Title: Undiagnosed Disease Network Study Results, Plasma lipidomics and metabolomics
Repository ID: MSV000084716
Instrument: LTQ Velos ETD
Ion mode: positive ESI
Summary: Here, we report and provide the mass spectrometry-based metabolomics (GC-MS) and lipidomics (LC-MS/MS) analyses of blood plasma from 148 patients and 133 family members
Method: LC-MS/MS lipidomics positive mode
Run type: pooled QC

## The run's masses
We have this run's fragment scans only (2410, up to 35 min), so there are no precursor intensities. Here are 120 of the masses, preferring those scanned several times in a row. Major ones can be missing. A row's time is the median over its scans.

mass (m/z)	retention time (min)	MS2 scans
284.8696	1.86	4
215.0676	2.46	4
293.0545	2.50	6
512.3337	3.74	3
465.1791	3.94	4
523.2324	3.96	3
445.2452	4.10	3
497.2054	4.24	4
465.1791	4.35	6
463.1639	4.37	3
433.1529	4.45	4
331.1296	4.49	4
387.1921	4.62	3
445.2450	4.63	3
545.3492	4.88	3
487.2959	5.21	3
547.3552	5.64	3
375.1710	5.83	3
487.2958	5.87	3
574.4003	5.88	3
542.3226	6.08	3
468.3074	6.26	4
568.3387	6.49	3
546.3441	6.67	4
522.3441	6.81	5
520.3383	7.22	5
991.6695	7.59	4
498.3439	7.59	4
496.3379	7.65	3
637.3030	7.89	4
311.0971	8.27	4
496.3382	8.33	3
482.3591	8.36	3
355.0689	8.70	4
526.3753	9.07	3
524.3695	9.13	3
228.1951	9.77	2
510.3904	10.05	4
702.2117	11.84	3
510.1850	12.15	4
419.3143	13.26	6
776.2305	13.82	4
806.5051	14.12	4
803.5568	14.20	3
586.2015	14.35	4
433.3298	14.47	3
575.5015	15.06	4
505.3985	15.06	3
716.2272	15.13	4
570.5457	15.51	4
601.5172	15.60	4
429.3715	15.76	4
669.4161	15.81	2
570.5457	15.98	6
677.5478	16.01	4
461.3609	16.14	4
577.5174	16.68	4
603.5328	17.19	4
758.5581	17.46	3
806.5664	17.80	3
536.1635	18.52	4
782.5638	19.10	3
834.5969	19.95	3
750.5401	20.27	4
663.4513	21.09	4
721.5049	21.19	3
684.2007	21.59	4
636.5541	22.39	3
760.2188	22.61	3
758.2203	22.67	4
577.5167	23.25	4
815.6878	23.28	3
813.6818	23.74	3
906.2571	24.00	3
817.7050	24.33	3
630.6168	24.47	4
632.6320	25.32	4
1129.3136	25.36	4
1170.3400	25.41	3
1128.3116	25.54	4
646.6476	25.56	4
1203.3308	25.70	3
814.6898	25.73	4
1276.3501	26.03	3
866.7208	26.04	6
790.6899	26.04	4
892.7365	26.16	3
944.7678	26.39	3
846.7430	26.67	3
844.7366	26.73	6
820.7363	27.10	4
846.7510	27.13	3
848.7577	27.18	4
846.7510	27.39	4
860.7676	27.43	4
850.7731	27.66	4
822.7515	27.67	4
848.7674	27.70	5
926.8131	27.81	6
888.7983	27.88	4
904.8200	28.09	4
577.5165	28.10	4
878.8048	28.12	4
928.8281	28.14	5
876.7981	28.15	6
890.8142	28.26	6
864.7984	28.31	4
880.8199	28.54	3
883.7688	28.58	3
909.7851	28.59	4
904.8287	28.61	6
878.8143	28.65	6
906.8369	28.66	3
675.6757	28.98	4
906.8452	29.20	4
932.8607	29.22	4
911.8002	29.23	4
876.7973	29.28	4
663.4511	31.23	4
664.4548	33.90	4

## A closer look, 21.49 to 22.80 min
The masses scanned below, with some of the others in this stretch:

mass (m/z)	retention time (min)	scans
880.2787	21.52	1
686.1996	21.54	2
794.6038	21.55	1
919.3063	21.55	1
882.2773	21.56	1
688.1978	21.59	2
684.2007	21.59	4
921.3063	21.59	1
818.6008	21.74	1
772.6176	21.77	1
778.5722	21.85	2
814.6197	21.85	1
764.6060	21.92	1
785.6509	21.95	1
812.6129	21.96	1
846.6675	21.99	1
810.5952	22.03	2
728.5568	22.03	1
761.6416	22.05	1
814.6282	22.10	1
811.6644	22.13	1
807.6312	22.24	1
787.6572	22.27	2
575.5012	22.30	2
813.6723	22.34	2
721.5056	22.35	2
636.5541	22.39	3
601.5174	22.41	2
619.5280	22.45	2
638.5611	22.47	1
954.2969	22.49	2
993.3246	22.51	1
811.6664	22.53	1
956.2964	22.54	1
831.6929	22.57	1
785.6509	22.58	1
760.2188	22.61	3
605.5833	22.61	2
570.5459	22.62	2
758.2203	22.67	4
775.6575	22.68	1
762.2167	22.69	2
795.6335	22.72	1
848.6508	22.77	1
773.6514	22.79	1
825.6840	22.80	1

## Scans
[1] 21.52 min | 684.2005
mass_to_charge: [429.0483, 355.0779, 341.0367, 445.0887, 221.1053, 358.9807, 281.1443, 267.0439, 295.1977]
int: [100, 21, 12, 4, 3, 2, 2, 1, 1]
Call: Reads as siloxane background ion. This scan alone may not settle the call.

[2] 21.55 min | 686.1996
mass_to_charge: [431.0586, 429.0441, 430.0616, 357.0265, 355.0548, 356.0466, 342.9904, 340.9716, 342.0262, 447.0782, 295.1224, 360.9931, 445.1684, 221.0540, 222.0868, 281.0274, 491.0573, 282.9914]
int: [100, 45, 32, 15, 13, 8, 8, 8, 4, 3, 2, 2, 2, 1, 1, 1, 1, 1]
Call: Reads as siloxane background ion. This scan alone may not settle the call.

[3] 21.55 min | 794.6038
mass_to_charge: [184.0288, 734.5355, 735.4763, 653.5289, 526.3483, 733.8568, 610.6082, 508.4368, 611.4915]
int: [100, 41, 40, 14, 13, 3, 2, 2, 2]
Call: Ion formula probably C46H85NO7P+. This scan alone may not settle the call.

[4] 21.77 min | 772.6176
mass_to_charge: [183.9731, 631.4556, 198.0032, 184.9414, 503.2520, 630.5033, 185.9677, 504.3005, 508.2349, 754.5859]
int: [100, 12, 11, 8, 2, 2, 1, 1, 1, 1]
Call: Ion formula probably C44H87NO7P+. This scan alone may not settle the call. Some main peaks are unassigned, so the spectrum may be mixed.

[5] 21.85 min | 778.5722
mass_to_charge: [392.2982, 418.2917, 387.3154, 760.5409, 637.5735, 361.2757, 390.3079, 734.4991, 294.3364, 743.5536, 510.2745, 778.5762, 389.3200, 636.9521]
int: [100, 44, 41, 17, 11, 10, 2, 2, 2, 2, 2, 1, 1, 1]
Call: Ion formula C45H81NO7P+; adduct and structure open. This scan alone may not settle the call.

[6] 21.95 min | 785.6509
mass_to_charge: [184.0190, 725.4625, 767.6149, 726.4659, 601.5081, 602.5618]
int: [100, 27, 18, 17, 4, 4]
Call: Ion formula probably C45H90N2O6P+.

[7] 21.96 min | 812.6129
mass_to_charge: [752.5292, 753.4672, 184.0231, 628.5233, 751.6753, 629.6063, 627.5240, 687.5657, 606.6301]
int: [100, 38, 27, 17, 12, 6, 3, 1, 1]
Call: Ion formula probably C46H87NO8P+. This scan alone may not settle the call.

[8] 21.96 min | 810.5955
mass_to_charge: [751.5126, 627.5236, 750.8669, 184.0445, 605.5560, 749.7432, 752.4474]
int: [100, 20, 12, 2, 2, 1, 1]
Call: Ion formula probably C44H86NNaO8P+. This scan alone may not settle the call.

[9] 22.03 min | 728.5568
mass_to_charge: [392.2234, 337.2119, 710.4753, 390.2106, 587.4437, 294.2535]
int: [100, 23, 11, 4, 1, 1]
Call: Ion formula probably C41H79NO7P+.

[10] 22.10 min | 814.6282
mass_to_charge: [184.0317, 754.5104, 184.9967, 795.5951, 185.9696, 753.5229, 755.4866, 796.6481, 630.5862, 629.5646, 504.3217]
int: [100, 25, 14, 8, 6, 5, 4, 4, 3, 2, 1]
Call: Ion formula probably C46H89NO8P+. This scan alone may not settle the call.

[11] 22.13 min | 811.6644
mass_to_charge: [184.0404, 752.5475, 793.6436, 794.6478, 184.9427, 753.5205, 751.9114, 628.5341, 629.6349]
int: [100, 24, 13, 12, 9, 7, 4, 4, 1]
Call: Tentatively the lipid SM 40:0;O2 (C45H93N2O6P, [M+Na]+). This scan alone may not settle the call.

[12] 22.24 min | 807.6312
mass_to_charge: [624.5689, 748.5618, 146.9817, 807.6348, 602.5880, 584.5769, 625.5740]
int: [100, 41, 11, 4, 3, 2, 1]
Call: Tentatively the lipid SM 40:2;O2 (C45H89N2O6P, [M+Na]+).
Peak assignments: m/z 146.9817 C2H5NaO4P+; m/z 748.5618 C42H80NNaO6P+; m/z 807.6348 C45H89N2NaO6P+ (precursor)

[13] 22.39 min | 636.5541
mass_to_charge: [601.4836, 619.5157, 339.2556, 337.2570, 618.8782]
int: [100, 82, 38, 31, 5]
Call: Ion formula probably C39H74NO5+. This scan alone may not settle the call. Some main peaks are unassigned, so the spectrum may be mixed.

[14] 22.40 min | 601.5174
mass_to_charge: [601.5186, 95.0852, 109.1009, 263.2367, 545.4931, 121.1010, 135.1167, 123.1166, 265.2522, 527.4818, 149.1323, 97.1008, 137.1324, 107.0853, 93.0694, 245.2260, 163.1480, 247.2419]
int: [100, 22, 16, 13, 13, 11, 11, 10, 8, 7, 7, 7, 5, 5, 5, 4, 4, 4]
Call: Ion formula probably C39H69O4+.
Peak assignments: m/z 93.0694 C7H9+; m/z 95.0852 C7H11+; m/z 97.1008 C7H13+; m/z 107.0853 C8H11+; m/z 109.1009 C8H13+; m/z 121.1010 C9H13+; m/z 123.1166 C9H15+; m/z 135.1167 C10H15+; m/z 137.1324 C10H17+; m/z 149.1323 C11H17+; m/z 163.1480 C12H19+; m/z 245.2260 C18H29+; m/z 247.2419 C18H31+; m/z 263.2367 C18H31O+; m/z 265.2522 C18H33O+; m/z 527.4818 C36H63O2+; m/z 545.4931 C36H65O3+; m/z 601.5186 C39H69O4+ (precursor)

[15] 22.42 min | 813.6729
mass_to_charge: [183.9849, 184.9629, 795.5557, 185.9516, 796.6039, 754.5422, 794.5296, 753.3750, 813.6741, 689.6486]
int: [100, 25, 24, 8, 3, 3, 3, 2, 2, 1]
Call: Ion formula probably C47H92N2O6P+. What was isolated is the M+2 isotope of that ion.

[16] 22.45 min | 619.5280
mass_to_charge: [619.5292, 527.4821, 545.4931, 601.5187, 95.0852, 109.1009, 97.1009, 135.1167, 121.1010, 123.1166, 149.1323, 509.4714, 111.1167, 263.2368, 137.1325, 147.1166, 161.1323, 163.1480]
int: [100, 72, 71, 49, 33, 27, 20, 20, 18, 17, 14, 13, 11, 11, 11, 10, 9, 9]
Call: C39H71O5+; most likely C39H70O5 as [M+H]+. No structure assigned.
Peak assignments: m/z 95.0852 C7H11+; m/z 97.1009 C7H13+; m/z 109.1009 C8H13+; m/z 111.1167 C8H15+; m/z 121.1010 C9H13+; m/z 123.1166 C9H15+; m/z 135.1167 C10H15+; m/z 137.1325 C10H17+; m/z 147.1166 C11H15+; m/z 149.1323 C11H17+; m/z 161.1323 C12H17+; m/z 163.1480 C12H19+; m/z 263.2368 C18H31O+; m/z 509.4714 C36H61O+; m/z 527.4821 C36H63O2+; m/z 545.4931 C36H65O3+; m/z 601.5187 C39H69O4+; m/z 619.5292 C39H71O5+ (precursor)

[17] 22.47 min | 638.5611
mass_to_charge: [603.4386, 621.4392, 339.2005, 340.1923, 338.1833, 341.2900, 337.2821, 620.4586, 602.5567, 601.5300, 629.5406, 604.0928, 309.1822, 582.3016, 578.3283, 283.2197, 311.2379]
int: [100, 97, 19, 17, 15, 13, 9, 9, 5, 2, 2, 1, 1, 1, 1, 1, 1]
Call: Reads as inorganic or metal-containing ion. This scan alone may not settle the call.

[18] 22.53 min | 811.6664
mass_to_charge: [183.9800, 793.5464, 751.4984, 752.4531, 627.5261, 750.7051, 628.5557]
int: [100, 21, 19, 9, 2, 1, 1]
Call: Tentatively the lipid SM 42:3;O2 (C47H91N2O6P, [M+H]+). This scan alone may not settle the call.

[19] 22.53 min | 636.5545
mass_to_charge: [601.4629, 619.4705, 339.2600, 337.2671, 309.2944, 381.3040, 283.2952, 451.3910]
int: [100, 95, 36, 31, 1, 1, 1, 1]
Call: Comes out with scan 16, and the two masses fit one molecule, C39H70O5, as [M+H]+ there and [M+NH4]+ here. The ion is then C39H74NO5+.

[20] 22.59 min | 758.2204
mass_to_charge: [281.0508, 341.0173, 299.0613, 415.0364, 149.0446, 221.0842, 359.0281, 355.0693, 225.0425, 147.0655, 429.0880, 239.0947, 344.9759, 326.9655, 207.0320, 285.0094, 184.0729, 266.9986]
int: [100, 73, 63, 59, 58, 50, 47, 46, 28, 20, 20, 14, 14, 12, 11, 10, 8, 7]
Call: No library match. No formula scored well. Small ions: 149.0446 C5H9O5+, 147.0655 C6H11O4+.

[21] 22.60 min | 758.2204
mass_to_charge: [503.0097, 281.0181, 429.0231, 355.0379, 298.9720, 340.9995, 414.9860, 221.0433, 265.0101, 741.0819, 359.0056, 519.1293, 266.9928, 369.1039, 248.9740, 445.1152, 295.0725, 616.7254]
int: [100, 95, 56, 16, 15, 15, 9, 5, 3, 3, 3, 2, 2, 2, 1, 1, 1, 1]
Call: Reads as siloxane background ion. This scan alone may not settle the call.

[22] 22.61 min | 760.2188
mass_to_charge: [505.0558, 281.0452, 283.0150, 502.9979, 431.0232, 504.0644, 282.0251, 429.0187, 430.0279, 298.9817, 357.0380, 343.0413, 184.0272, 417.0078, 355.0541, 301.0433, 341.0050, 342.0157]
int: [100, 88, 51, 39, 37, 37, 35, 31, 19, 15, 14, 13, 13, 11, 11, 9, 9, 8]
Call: Reads as siloxane background ion. This scan alone may not settle the call.

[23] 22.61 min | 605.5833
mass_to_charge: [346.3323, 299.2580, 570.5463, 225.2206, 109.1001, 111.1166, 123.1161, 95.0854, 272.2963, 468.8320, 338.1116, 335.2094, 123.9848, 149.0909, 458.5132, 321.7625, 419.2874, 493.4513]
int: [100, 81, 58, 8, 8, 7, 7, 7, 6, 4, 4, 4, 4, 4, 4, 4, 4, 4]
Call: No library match. No formula scored well. Precursor loses H2O + NH3 to 570.5463. Small ions: 111.1166 C8H15+, 95.0854 C7H11+.

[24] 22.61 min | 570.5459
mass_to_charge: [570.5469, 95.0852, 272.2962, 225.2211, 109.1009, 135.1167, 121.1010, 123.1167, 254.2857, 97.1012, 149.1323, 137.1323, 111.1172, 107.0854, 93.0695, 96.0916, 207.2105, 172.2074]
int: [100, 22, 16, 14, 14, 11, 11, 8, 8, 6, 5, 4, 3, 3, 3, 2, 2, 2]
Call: Ion formula probably C35H72NO4+. This scan alone may not settle the call.
Peak assignments: m/z 93.0695 C7H9+; m/z 95.0852 C7H11+; m/z 97.1012 C7H13+; m/z 107.0854 C8H11+; m/z 109.1009 C8H13+; m/z 111.1172 C8H15+; m/z 121.1010 C9H13+; m/z 123.1167 C9H15+; m/z 135.1167 C10H15+; m/z 137.1323 C10H17+; m/z 149.1323 C11H17+; m/z 207.2105 C15H27+; m/z 225.2211 C15H29O+; m/z 570.5469 C35H72NO4+ (precursor)

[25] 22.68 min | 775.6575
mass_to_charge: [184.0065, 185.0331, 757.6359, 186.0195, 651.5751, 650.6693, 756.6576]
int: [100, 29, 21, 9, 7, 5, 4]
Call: Ion formula probably C44H90N2O6P+. What was isolated is the M+2 isotope of that ion.

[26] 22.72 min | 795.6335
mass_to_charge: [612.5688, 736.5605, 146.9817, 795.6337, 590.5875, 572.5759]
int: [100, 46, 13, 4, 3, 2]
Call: C44H89N2NaO6P+; most likely C44H89N2O6P as [M+Na]+. No structure assigned. Class: Sphingolipids.
Peak assignments: m/z 146.9817 C2H5NaO4P+; m/z 736.5605 C41H80NNaO6P+; m/z 795.6337 C44H89N2NaO6P+ (precursor)

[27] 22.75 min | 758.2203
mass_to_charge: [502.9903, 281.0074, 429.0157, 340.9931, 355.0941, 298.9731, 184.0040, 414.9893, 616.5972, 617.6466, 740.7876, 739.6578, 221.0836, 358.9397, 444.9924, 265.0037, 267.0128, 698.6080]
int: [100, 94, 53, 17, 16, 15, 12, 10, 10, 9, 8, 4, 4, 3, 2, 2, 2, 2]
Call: Reads as siloxane background ion. This scan alone may not settle the call.

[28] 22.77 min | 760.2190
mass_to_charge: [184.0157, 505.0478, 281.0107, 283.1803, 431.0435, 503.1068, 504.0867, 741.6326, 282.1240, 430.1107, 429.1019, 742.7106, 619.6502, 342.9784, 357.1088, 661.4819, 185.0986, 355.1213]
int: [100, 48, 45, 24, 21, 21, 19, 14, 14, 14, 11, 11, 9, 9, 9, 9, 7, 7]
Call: Reads as siloxane background ion. This scan alone may not settle the call.

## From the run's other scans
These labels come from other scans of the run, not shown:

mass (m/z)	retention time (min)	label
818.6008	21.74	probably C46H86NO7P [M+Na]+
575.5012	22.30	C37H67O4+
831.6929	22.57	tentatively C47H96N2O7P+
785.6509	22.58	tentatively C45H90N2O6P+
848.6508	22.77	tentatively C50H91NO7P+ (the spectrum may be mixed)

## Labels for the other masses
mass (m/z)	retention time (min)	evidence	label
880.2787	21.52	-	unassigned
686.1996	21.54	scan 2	probably a siloxane background ion
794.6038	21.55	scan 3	tentatively C46H85NO7P+
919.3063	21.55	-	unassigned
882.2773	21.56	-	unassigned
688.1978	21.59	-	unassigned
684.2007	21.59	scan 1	probably a siloxane background ion
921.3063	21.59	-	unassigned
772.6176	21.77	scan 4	tentatively C44H87NO7P+ (the spectrum may be mixed)
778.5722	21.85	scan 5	probably C45H81NO7P+
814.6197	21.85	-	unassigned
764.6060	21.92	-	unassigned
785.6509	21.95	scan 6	tentatively C45H90N2O6P+
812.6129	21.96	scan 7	tentatively C46H87NO8P+
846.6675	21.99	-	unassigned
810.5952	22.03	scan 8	tentatively C44H86NNaO8P+
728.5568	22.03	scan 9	tentatively C41H79NO7P+
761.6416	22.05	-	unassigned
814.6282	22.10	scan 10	tentatively C46H89NO8P+
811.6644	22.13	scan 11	tentatively SM 40:0;O2, C45H93N2O6P [M+Na]+
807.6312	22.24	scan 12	tentatively SM 40:2;O2, C45H89N2O6P [M+Na]+
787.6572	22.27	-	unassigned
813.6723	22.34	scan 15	perhaps an isotope peak of C47H92N2O6P+
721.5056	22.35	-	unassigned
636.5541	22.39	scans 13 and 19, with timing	probably [M+NH4]+ of the molecule that gives 619.5280 (C39H70O5)
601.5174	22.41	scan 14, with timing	probably [M+H-H2O]+ of the molecule that gives 619.5280 (C39H70O5)
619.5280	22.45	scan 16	probably C39H70O5 [M+H]+
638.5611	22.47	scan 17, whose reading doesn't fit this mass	unassigned
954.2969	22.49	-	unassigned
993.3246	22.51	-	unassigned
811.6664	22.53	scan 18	tentatively SM 42:3;O2, C47H91N2O6P [M+H]+
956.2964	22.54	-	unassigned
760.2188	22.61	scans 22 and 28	probably a siloxane background ion
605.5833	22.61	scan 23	unassigned
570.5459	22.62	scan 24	tentatively C35H72NO4+
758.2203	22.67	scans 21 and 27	probably a siloxane background ion
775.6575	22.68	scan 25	perhaps an isotope peak of C44H90N2O6P+
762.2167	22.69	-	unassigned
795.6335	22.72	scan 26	probably C44H89N2O6P [M+Na]+
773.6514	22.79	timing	probably [M+H]+ of the molecule that gives 795.6335 (C44H89N2O6P)
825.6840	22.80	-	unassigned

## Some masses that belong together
- At 22.45 min, 3 masses probably come from one molecule, C39H70O5: 619.5280 [M+H]+, 636.5541 [M+NH4]+ and 601.5174 [M+H-H2O]+.
- At 22.72 min, 2 masses probably come from one molecule, C44H89N2O6P: 795.6335 [M+Na]+ and 773.6514 [M+H]+.